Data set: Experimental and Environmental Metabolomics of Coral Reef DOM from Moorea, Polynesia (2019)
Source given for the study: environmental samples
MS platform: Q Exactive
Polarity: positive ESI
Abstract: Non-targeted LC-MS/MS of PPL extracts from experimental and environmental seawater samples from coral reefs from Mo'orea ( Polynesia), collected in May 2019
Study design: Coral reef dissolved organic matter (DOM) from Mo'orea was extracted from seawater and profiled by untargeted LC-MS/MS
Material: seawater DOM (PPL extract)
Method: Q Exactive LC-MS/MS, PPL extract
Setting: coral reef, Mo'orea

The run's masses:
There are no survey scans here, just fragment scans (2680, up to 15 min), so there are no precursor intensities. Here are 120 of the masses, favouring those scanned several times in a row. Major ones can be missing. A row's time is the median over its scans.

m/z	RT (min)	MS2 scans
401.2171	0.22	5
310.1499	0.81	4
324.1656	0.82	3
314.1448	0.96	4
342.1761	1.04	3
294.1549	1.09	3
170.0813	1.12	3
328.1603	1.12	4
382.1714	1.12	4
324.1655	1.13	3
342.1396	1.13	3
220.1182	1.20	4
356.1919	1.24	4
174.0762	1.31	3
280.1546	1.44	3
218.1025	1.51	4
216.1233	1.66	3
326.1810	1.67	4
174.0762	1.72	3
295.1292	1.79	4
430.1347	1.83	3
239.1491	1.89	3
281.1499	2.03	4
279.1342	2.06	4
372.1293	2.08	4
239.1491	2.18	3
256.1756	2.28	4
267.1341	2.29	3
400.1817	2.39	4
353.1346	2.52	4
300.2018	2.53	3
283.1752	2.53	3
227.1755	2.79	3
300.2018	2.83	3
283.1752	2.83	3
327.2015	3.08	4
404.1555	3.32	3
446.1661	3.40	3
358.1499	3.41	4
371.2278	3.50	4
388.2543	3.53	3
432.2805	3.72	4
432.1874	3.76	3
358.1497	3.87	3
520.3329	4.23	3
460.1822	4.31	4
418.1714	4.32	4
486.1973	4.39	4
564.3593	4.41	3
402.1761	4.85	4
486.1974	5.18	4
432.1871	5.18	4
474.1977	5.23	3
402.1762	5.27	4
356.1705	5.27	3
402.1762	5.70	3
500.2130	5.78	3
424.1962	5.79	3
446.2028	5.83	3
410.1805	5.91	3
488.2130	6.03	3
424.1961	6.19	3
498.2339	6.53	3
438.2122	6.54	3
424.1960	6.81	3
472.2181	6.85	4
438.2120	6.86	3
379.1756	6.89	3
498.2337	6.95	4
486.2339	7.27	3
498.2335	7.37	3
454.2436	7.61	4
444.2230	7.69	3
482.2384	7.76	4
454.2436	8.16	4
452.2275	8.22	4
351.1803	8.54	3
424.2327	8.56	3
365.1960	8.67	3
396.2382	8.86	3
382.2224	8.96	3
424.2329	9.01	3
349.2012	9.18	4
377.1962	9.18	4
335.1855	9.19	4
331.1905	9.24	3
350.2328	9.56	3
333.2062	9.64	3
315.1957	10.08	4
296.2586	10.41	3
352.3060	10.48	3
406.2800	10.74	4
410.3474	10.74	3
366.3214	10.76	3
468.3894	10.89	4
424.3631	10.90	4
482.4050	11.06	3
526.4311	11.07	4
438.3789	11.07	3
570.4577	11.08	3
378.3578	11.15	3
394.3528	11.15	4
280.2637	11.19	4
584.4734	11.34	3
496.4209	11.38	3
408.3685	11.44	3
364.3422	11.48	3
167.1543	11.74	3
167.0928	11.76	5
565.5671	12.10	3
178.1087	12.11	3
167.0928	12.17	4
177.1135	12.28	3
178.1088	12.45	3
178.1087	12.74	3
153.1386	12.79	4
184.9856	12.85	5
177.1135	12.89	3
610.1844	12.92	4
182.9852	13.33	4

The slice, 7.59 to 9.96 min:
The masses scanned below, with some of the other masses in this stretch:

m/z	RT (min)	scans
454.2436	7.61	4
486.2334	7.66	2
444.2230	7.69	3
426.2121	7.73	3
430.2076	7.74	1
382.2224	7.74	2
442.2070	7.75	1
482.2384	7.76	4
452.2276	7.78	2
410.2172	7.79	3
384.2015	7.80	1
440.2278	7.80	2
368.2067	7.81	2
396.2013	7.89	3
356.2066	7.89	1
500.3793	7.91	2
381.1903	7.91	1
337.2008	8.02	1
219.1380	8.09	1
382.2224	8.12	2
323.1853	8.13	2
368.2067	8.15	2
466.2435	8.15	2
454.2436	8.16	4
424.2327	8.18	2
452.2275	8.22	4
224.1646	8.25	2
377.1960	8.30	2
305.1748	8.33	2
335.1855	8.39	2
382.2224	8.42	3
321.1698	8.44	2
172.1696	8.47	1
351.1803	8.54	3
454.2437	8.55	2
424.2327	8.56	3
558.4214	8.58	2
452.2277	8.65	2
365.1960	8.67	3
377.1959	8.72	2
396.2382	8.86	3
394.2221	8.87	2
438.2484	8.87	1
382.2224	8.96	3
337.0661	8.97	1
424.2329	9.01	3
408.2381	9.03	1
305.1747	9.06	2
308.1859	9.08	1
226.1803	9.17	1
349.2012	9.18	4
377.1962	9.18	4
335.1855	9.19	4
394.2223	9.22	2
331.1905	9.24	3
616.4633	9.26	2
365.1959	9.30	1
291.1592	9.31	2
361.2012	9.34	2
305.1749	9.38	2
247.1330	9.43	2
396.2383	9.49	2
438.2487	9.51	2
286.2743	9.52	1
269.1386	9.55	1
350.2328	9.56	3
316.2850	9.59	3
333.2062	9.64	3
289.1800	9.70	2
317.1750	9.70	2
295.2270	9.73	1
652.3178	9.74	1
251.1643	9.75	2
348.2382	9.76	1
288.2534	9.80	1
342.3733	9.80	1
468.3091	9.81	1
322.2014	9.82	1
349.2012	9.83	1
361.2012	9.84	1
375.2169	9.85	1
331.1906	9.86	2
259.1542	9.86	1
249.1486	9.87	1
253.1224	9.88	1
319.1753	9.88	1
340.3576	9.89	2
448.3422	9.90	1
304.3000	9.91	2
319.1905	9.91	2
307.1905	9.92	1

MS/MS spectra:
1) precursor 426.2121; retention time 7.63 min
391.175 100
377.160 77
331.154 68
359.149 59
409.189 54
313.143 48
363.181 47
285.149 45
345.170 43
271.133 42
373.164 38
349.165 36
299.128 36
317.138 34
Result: C21H32NO8+; most likely C21H28O8 as [M+NH4]+. No structure assigned. (p = 0.98).
Peak assignments: 285.149 = C18H21O3+; 299.128 = C18H19O4+; 313.143 = C19H21O4+; 317.138 = C18H21O5+; 331.154 = C19H23O5+; 345.170 = C20H25O5+; 349.165 = C19H25O6+; 359.149 = C20H23O6+; 363.181 = C20H27O6+; 373.164 = C21H25O6+; 377.160 = C20H25O7+; 391.175 = C21H27O7+

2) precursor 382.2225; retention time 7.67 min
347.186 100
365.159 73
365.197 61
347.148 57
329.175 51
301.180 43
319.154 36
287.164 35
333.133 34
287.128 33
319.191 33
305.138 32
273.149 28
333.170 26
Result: C20H32NO6+; most likely C20H28O6 as [M+NH4]+. No structure assigned. (p = 0.99).
Peak assignments: 273.149 = C17H21O3+; 287.128 = C17H19O4+; 287.164 = C18H23O3+; 301.180 = C19H25O3+; 305.138 = C17H21O5+; 319.154 = C18H23O5+; 319.191 = C19H27O4+; 329.175 = C20H25O4+; 333.170 = C19H25O5+; 347.186 = C20H27O5+; 365.197 = C20H29O6+

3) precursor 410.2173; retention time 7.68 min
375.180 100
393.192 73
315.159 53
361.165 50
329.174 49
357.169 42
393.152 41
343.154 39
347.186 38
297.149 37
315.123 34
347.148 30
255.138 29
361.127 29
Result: C21H32NO7+; most likely C21H28O7 as [M+NH4]+. No structure assigned. (p = 0.97).
Peak assignments: 297.149 = C19H21O3+; 315.123 = C18H19O5+; 315.159 = C19H23O4+; 329.174 = C20H25O4+; 343.154 = C20H23O5+; 347.186 = C20H27O5+; 357.169 = C21H25O5+; 361.165 = C20H25O6+; 375.180 = C21H27O6+; 393.192 = C21H29O7+

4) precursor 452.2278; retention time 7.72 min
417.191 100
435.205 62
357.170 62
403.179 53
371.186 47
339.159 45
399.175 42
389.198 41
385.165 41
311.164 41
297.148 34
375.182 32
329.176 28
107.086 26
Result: C23H34NO8+; most likely C23H30O8 as [M+NH4]+. No structure assigned. (p = 0.94).
Peak assignments: 107.086 = C8H11+; 311.164 = C20H23O3+; 329.176 = C20H25O4+; 339.159 = C21H23O4+; 357.170 = C21H25O5+; 371.186 = C22H27O5+; 385.165 = C22H25O6+; 417.191 = C23H29O7+

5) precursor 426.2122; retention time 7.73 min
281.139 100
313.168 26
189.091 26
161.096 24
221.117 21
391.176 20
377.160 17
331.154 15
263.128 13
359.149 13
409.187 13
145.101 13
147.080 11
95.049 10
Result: Ion formula C21H32NO8+; adduct and structure open. (p = 0.97).
Peak assignments: 95.049 = C6H7O+; 145.101 = C11H13+; 147.080 = C10H11O+; 161.096 = C11H13O+; 189.091 = C12H13O2+; 221.117 = C13H17O3+; 263.128 = C15H19O4+; 281.139 = C15H21O5+; 313.168 = C19H23NO3+•; 331.154 = C19H23O5+; 359.149 = C20H23O6+; 377.160 = C20H25O7+; 391.176 = C21H27O7+; 409.187 = C21H29O8+

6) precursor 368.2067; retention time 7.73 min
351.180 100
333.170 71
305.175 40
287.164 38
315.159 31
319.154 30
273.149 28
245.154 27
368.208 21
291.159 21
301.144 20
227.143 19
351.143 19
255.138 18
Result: C19H30NO6+; most likely C19H26O6 as [M+NH4]+. No structure assigned. (p = 0.96).
Peak assignments: 227.143 = C16H19O+; 245.154 = C16H21O2+; 255.138 = C17H19O2+; 273.149 = C17H21O3+; 287.164 = C18H23O3+; 291.159 = C17H23O4+; 301.144 = C18H21O4+; 305.175 = C18H25O4+; 315.159 = C19H23O4+; 319.154 = C18H23O5+; 333.170 = C19H25O5+; 351.180 = C19H27O6+; 368.208 = C19H30NO6+ (precursor)

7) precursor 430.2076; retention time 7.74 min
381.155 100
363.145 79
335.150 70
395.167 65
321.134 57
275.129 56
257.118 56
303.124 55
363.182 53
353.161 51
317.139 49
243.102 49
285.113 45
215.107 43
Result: C20H32NO9+; most likely C20H28O9 as [M+NH4]+. No structure assigned. (p = 0.95).
Peak assignments: 215.107 = C14H15O2+; 285.113 = C17H17O4+; 303.124 = C17H19O5+; 317.139 = C18H21O5+; 321.134 = C17H21O6+; 363.145 = C19H23O7+; 381.155 = C19H25O8+

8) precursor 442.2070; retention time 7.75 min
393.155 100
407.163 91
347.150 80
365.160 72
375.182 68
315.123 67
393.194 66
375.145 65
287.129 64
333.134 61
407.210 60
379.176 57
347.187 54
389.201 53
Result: C21H32NO9+; most likely C21H28O9 as [M+NH4]+. No structure assigned. (p = 0.91).
Peak assignments: 315.123 = C18H19O5+; 333.134 = C18H21O6+; 347.150 = C19H23O6+; 365.160 = C19H25O7+; 375.145 = C20H23O7+; 379.176 = C20H27O7+; 393.155 = C20H25O8+

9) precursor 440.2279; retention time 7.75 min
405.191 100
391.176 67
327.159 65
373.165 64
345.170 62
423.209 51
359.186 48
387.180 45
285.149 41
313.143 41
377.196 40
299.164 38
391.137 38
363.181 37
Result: C22H34NO8+; most likely C22H30O8 as [M+NH4]+. No structure assigned. (p = 0.98).
Peak assignments: 299.164 = C19H23O3+; 313.143 = C19H21O4+; 327.159 = C20H23O4+; 345.170 = C20H25O5+; 359.186 = C21H27O5+; 363.181 = C20H27O6+; 373.165 = C21H25O6+; 377.196 = C21H29O6+; 387.180 = C22H27O6+; 391.176 = C21H27O7+; 405.191 = C22H29O7+

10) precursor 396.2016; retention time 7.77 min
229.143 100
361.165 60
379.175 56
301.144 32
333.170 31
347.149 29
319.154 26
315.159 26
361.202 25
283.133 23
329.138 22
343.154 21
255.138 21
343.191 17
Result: C20H30NO7+; most likely C20H26O7 as [M+NH4]+. No structure assigned. (p = 0.98).
Chance of each structure for C20H26O7 [M+NH4]+: COC(=O)CC1OC(=O)C=C2C3(C)CCCC(C)(C(C)=O)C3C(O)C3OC213 10%; none of these 90%
Peak assignments: 229.143 = C12H21O4+; 255.138 = C17H19O2+; 283.133 = C18H19O3+; 301.144 = C18H21O4+; 315.159 = C19H23O4+; 319.154 = C18H23O5+; 329.138 = C19H21O5+; 333.170 = C19H25O5+; 343.154 = C20H23O5+; 347.149 = C19H23O6+; 361.165 = C20H25O6+; 379.175 = C20H27O7+

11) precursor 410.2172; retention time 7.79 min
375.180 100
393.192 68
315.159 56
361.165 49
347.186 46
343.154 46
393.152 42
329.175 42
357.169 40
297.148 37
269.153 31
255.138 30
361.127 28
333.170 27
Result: C21H32NO7+; most likely C21H28O7 as [M+NH4]+. No structure assigned. (p = 0.98).
Peak assignments: 269.153 = C18H21O2+; 297.148 = C19H21O3+; 315.159 = C19H23O4+; 329.175 = C20H25O4+; 333.170 = C19H25O5+; 343.154 = C20H23O5+; 347.186 = C20H27O5+; 357.169 = C21H25O5+; 361.165 = C20H25O6+; 375.180 = C21H27O6+; 393.192 = C21H29O7+

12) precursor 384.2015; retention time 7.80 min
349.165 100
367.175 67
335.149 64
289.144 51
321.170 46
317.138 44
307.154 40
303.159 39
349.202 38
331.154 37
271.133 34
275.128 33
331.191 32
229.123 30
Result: C19H30NO7+; most likely C19H26O7 as [M+NH4]+. No structure assigned. (p = 0.98).
Peak assignments: 271.133 = C17H19O3+; 275.128 = C16H19O4+; 289.144 = C17H21O4+; 303.159 = C18H23O4+; 307.154 = C17H23O5+; 317.138 = C18H21O5+; 321.170 = C18H25O5+; 331.154 = C19H23O5+; 335.149 = C18H23O6+; 349.165 = C19H25O6+; 367.175 = C19H27O7+

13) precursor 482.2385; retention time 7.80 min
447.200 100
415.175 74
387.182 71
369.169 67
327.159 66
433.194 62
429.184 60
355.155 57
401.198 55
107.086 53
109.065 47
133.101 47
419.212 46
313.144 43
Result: C24H36NO9+; most likely C24H32O9 as [M+NH4]+. No structure assigned. (p = 0.91).
Peak assignments: 107.086 = C8H11+; 109.065 = C7H9O+; 133.101 = C10H13+; 355.155 = C21H23O5+; 369.169 = C22H25O5+; 415.175 = C23H27O7+; 447.200 = C24H31O8+

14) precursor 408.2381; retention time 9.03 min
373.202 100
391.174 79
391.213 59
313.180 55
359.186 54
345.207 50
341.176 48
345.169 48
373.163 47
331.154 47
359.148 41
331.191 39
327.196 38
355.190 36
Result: Tentatively COc1c(C(C)C)c(O)c(O)c2c1C(OC)C1OC(=O)C23CCCC(C)(C)C13 or a related isomer (C22H30O6, [M+NH4]+). (p = 0.51).
Peak assignments: 313.180 = C20H25O3+; 327.196 = C21H27O3+; 331.154 = C19H23O5+; 331.191 = C20H27O4+; 341.176 = C21H25O4+; 345.169 = C20H25O5+; 345.207 = C21H29O4+; 355.190 = C22H27O4+; 359.186 = C21H27O5+; 373.202 = C22H29O5+; 391.213 = C22H31O6+

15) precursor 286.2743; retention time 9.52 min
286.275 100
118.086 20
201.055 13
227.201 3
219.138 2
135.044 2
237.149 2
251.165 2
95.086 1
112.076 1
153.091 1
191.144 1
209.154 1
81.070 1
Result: Ion formula probably C17H36NO2+. (p = 0.84).
Peak assignments: 81.070 = C6H9+; 95.086 = C7H11+; 112.076 = C6H10NO+; 118.086 = C5H12NO2+; 227.201 = C14H27O2+; 286.275 = C17H36NO2+ (precursor)

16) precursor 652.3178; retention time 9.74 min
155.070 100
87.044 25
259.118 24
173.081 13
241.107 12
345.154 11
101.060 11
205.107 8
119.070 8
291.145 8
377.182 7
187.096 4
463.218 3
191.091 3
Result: C29H50NO15+; most likely C29H46O15 as [M+NH4]+. No structure assigned. (p = 0.91).
Chance of each structure for C29H46O15 [M+NH4]+: COC(=O)CC(C)OC(=O)CC(C)OC(=O)CC(C)OC(=O)CC(C)OC(=O)CC(C)OC(=O)CC(C)OC(=O)CC(C)O (in silico) 15%; none of these 85%
Peak assignments: 87.044 = C4H7O2+; 101.060 = C5H9O2+; 119.070 = C5H11O3+; 155.070 = C8H11O3+; 173.081 = C8H13O4+; 205.107 = C9H17O5+; 241.107 = C12H17O5+; 259.118 = C12H19O6+; 291.145 = C13H23O7+; 345.154 = C16H25O8+; 377.182 = C17H29O9+

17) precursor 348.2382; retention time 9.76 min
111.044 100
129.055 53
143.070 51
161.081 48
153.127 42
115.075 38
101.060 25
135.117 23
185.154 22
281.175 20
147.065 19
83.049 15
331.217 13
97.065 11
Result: C17H34NO6+; most likely C17H30O6 as [M+NH4]+. No structure assigned. (p = 1.00). Class: Fatty Acyls.
Peak assignments: 83.049 = C5H7O+; 97.065 = C6H9O+; 101.060 = C5H9O2+; 111.044 = C6H7O2+; 115.075 = C6H11O2+; 129.055 = C6H9O3+; 135.117 = C10H15+; 143.070 = C7H11O3+; 147.065 = C6H11O4+; 153.127 = C10H17O+; 161.081 = C7H13O4+; 185.154 = C11H21O2+; 281.175 = C16H25O4+

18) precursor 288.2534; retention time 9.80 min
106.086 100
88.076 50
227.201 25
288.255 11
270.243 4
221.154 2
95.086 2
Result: Lauryl diethanolamide, CCCCCCCCCCCC(=O)N(CCO)CCO or a close isomer (C16H33NO3, [M+H]+). (p = 0.99).
Chance of each structure for C16H33NO3 [M+H]+: Lauryl diethanolamide, CCCCCCCCCCCC(=O)N(CCO)CCO 10%; none of these 90%
Peak assignments: 88.076 = C4H10NO+; 106.086 = C4H12NO2+; 227.201 = C14H27O2+; 288.255 = C16H34NO3+ (precursor)

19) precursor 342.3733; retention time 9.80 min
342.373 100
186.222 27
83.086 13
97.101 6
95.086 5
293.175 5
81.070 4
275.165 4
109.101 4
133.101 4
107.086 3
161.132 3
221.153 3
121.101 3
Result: Ion formula C22H48NO+; adduct and structure open. This scan alone may not settle the call. (p = 0.98).
Chance of each structure for C22H48NO [M]+: CCCCCCCCCC[N+](C)(C)CCCCCCCCCCO (in silico) 12%; decyl-(2-hydroxydecyl)-dimethylazanium, CCCCCCCCCC[N+](C)(C)CC(O)CCCCCCCC 7%; none of these 81%
Peak assignments: 81.070 = C6H9+; 83.086 = C6H11+; 95.086 = C7H11+; 97.101 = C7H13+; 109.101 = C8H13+; 186.222 = C12H28N+; 342.373 = C22H48NO+ (precursor)

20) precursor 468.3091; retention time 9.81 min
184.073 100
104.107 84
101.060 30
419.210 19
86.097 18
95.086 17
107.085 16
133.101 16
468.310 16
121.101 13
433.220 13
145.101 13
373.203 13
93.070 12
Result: LPC 14:0, C22H46NO7P, [M+H]+; lysophosphatidylcholine by its class-specific fragments.
Peak assignments: 86.097 = C5H12N+; 93.070 = C7H9+; 95.086 = C7H11+; 101.060 = C5H9O2+; 104.107 = C5H14NO+; 107.085 = C8H11+; 121.101 = C9H13+; 133.101 = C10H13+; 145.101 = C11H13+; 184.073 = C5H15NO4P+; 468.310 = C22H47NO7P+ (precursor)

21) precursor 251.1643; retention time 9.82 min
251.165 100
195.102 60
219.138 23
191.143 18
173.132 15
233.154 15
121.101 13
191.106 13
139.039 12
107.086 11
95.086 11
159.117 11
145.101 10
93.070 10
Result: C15H23O3+; most likely C15H22O3 as [M+H]+. No structure assigned. (p = 0.94).
Peak assignments: 93.070 = C7H9+; 95.086 = C7H11+; 107.086 = C8H11+; 121.101 = C9H13+; 139.039 = C7H7O3+; 145.101 = C11H13+; 159.117 = C12H15+; 173.132 = C13H17+; 191.106 = C12H15O2+; 191.143 = C13H19O+; 195.102 = C11H15O3+; 219.138 = C14H19O2+; 233.154 = C15H21O2+; 251.165 = C15H23O3+ (precursor)

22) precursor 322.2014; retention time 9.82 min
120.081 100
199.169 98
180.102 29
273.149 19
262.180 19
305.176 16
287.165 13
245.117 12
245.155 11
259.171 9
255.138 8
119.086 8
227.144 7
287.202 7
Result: Ion formula C18H28NO4+; adduct and structure open. (p = 0.96).
Peak assignments: 119.086 = C9H11+; 120.081 = C8H10N+; 180.102 = C10H14NO2+; 199.169 = C12H23O2+; 227.144 = C16H19O+; 245.117 = C15H17O3+; 255.138 = C17H19O2+; 262.180 = C16H24NO2+; 273.149 = C17H21O3+; 287.165 = C18H23O3+

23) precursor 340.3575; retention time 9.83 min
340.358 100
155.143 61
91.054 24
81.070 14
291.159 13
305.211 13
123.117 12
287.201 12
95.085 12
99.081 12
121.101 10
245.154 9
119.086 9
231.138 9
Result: Ion formula probably C22H46NO+. This scan alone may not settle the call. (p = 0.79).
Peak assignments: 81.070 = C6H9+; 95.085 = C7H11+; 99.081 = C6H11O+; 121.101 = C9H13+; 123.117 = C9H15+; 155.143 = C10H19O+; 340.358 = C22H46NO+ (precursor)

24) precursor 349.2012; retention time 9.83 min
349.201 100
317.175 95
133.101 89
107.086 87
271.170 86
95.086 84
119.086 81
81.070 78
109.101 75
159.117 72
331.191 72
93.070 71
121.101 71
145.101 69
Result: Ion formula C20H29O5+; adduct and structure open. (p = 1.00).
Peak assignments: 81.070 = C6H9+; 93.070 = C7H9+; 95.086 = C7H11+; 107.086 = C8H11+; 109.101 = C8H13+; 119.086 = C9H11+; 121.101 = C9H13+; 133.101 = C10H13+; 145.101 = C11H13+; 159.117 = C12H15+; 271.170 = C18H23O2+; 317.175 = C19H25O4+; 331.191 = C20H27O4+; 349.201 = C20H29O5+ (precursor)

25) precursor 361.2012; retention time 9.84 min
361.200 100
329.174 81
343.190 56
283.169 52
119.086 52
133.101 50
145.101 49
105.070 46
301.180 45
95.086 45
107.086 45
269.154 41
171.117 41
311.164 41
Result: Ion formula C21H29O5+; adduct and structure open. (p = 1.00).
Peak assignments: 95.086 = C7H11+; 105.070 = C8H9+; 107.086 = C8H11+; 119.086 = C9H11+; 133.101 = C10H13+; 145.101 = C11H13+; 171.117 = C13H15+; 269.154 = C18H21O2+; 283.169 = C19H23O2+; 301.180 = C19H25O3+; 311.164 = C20H23O3+; 329.174 = C20H25O4+; 343.190 = C21H27O4+; 361.200 = C21H29O5+ (precursor)

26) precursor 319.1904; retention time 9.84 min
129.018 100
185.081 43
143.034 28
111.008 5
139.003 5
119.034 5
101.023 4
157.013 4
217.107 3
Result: Ion formula C19H27O4+; adduct and structure open. (p = 0.97).
Peak assignments: 101.023 = C4H5O3+; 111.008 = C5H3O3+; 119.034 = C4H7O4+; 129.018 = C5H5O4+; 143.034 = C6H7O4+; 185.081 = C9H13O4+

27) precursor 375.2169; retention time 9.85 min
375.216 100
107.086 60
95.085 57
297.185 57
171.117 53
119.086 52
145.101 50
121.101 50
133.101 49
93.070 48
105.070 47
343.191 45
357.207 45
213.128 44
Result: Ion formula C22H31O5+; adduct and structure open. (p = 1.00).
Peak assignments: 93.070 = C7H9+; 95.085 = C7H11+; 105.070 = C8H9+; 107.086 = C8H11+; 119.086 = C9H11+; 121.101 = C9H13+; 133.101 = C10H13+; 145.101 = C11H13+; 171.117 = C13H15+; 213.128 = C15H17O+; 297.185 = C20H25O2+; 343.191 = C21H27O4+; 357.207 = C22H29O4+; 375.216 = C22H31O5+ (precursor)

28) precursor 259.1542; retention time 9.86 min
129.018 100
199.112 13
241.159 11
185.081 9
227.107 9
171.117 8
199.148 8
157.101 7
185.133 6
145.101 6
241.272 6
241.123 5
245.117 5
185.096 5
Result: C13H23O5+; most likely C13H22O5 as [M+H]+. No structure assigned. This scan alone may not settle the call. (p = 0.85).
Chance of each structure for C13H22O5 [M+H]+: dibutyl 2-acetylpropanedioate, CCCCOC(=O)C(C(C)=O)C(=O)OCCCC 11%; dibutyl 3-oxopentanedioate, CCCCOC(=O)CC(=O)CC(=O)OCCCC 3%; none of these 86%
Peak assignments: 129.018 = C5H5O4+; 145.101 = C11H13+; 157.101 = C12H13+; 185.081 = C9H13O4+

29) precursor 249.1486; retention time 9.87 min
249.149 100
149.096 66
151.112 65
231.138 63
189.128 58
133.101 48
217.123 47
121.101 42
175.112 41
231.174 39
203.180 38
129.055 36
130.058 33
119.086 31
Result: Ion formula C15H21O3+; adduct and structure open. (p = 0.99).
Peak assignments: 119.086 = C9H11+; 121.101 = C9H13+; 129.055 = C6H9O3+; 133.101 = C10H13+; 149.096 = C10H13O+; 151.112 = C10H15O+; 175.112 = C12H15O+; 189.128 = C13H17O+; 217.123 = C14H17O2+; 231.138 = C15H19O2+; 249.149 = C15H21O3+ (precursor)

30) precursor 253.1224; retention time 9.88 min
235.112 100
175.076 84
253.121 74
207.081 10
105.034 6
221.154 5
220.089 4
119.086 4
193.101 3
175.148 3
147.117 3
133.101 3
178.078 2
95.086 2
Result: C17H17O2+; most likely C17H16O2 as [M+H]+. No structure assigned. (p = 0.98).
Peak assignments: 105.034 = C7H5O+; 175.076 = C11H11O2+; 207.081 = C15H11O+; 235.112 = C17H15O+; 253.121 = C17H17O2+ (precursor)

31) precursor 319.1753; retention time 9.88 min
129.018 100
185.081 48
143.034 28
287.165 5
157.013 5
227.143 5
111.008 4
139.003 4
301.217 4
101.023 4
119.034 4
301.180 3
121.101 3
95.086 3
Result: C15H27O7+; most likely C15H26O7 as [M+H]+. No structure assigned. (p = 0.96). Class: Carboxylic acids and derivatives.
Chance of each structure for C15H26O7 [M+H]+: CCCCOC(=O)CC(O)(CC(=O)OCCCC)C(=O)OC (in silico) 12%; CCCCOC(=O)CC(O)(CC(=O)OC)C(=O)OCCCC (in silico) 7%; CCCCOC(CC(=O)OC)(CC(=O)OCCC)C(=O)OC 3%; none of these 78%
Peak assignments: 111.008 = C5H3O3+; 129.018 = C5H5O4+; 143.034 = C6H7O4+; 157.013 = C6H5O5+; 185.081 = C9H13O4+

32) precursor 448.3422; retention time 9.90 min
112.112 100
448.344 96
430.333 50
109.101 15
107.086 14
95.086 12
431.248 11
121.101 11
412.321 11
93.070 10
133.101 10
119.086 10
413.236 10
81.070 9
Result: Ion formula C27H46NO4+; adduct and structure open. (p = 0.98).
Peak assignments: 81.070 = C6H9+; 93.070 = C7H9+; 95.086 = C7H11+; 107.086 = C8H11+; 109.101 = C8H13+; 112.112 = C7H14N+; 119.086 = C9H11+; 121.101 = C9H13+; 133.101 = C10H13+; 412.321 = C27H42NO2+; 430.333 = C27H44NO3+; 448.344 = C27H46NO4+ (precursor)

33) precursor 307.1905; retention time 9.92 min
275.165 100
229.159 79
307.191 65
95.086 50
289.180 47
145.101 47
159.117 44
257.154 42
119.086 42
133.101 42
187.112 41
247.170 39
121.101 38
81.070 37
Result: Ion formula C18H27O4+; adduct and structure open. (p = 1.00).
Peak assignments: 81.070 = C6H9+; 95.086 = C7H11+; 119.086 = C9H11+; 121.101 = C9H13+; 133.101 = C10H13+; 145.101 = C11H13+; 159.117 = C12H15+; 187.112 = C13H15O+; 229.159 = C16H21O+; 247.170 = C16H23O2+; 257.154 = C17H21O2+; 275.165 = C17H23O3+; 289.180 = C18H25O3+; 307.191 = C18H27O4+ (precursor)

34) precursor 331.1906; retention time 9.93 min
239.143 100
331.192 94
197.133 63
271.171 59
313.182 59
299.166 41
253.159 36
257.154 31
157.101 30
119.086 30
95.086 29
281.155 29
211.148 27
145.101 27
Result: Ion formula C20H27O4+; adduct and structure open. (p = 1.00).
Peak assignments: 95.086 = C7H11+; 119.086 = C9H11+; 145.101 = C11H13+; 157.101 = C12H13+; 197.133 = C15H17+; 211.148 = C16H19+; 239.143 = C17H19O+; 253.159 = C18H21O+; 257.154 = C17H21O2+; 331.192 = C20H27O4+ (precursor)

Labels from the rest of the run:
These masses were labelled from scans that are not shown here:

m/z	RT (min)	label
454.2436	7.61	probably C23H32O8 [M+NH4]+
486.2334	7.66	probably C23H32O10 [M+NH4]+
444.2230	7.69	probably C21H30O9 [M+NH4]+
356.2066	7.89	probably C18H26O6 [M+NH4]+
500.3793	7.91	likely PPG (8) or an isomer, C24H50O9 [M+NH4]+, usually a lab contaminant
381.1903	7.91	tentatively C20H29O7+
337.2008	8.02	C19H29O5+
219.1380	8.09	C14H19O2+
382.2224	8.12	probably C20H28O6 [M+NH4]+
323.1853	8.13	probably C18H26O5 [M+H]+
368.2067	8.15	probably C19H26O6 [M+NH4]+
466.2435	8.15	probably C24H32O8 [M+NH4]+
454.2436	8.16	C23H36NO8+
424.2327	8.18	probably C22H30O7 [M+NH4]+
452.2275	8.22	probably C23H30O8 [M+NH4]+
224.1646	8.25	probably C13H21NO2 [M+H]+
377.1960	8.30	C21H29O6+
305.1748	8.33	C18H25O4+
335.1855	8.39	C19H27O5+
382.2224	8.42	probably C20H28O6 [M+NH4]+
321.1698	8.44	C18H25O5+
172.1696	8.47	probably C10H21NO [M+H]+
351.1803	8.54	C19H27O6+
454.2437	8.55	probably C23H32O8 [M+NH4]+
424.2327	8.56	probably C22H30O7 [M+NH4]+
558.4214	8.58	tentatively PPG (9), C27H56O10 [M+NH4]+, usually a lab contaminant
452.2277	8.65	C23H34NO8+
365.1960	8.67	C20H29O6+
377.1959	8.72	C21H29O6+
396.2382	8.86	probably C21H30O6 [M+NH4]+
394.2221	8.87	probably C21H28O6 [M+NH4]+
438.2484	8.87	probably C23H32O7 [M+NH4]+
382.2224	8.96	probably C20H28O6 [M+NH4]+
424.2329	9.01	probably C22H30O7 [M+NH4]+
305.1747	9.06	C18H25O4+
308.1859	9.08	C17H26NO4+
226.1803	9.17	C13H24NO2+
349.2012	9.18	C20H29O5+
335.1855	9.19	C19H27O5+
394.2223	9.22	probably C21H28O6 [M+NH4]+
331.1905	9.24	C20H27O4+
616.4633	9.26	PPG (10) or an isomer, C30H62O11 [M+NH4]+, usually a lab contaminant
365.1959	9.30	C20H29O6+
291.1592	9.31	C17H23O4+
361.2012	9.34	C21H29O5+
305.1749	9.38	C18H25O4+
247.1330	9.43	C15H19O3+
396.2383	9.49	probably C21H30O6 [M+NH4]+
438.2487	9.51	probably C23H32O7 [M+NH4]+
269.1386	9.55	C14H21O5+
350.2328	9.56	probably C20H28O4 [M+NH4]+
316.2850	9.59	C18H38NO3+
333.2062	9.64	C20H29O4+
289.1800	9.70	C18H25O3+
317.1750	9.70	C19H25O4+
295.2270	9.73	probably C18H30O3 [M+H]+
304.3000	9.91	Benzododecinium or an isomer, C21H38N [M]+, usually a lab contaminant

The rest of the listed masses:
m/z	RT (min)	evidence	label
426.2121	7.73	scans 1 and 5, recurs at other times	probably C21H28O8 [M+NH4]+ (perhaps background, or a peak's tail)
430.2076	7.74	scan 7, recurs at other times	probably C20H28O9 [M+NH4]+ (perhaps background, or a peak's tail)
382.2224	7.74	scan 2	probably C20H28O6 [M+NH4]+
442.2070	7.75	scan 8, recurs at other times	probably C21H28O9 [M+NH4]+ (perhaps background, or a peak's tail)
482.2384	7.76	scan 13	probably C24H32O9 [M+NH4]+
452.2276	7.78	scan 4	probably C23H30O8 [M+NH4]+
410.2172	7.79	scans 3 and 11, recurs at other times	probably C21H28O7 [M+NH4]+ (perhaps background, or a peak's tail)
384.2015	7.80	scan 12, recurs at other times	probably C19H26O7 [M+NH4]+ (perhaps background, or a peak's tail)
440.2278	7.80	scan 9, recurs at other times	probably C22H30O8 [M+NH4]+ (perhaps background, or a peak's tail)
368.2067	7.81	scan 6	probably C19H26O6 [M+NH4]+
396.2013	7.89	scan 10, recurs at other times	probably C20H26O7 [M+NH4]+ (perhaps background, or a peak's tail)
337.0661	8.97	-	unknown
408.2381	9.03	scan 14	tentatively COc1c(C(C)C)c(O)c(O)c2c1C(OC)C1OC(=O)C23CCCC(C)(C)C13 or an isomer, C22H30O6 [M+NH4]+
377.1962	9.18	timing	probably [M+H]+ of the molecule that gives 394.2223 (C21H28O6)
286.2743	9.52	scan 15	tentatively C17H36NO2+
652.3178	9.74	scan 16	probably C29H46O15 [M+NH4]+
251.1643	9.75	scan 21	probably C15H22O3 [M+H]+
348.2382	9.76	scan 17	probably C17H30O6 [M+NH4]+
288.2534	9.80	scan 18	Lauryl diethanolamide or an isomer, C16H33NO3 [M+H]+, usually a lab contaminant
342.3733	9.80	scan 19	probably C22H48NO+
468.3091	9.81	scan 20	LPC 14:0, C22H46NO7P [M+H]+
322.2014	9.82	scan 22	C18H28NO4+
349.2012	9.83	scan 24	C20H29O5+
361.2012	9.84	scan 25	C21H29O5+
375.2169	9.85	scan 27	C22H31O5+
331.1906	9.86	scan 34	C20H27O4+
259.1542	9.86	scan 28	probably C13H22O5 [M+H]+
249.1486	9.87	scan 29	C15H21O3+
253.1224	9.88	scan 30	probably C17H16O2 [M+H]+
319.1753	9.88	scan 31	probably C15H26O7 [M+H]+
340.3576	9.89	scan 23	tentatively C22H46NO+
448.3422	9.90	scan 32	C27H46NO4+
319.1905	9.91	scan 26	C19H27O4+
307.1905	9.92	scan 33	C18H27O4+

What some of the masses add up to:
- At 9.22 min, 2 masses probably come from one molecule, C21H28O6: 394.2223 [M+NH4]+ and 377.1962 [M+H]+.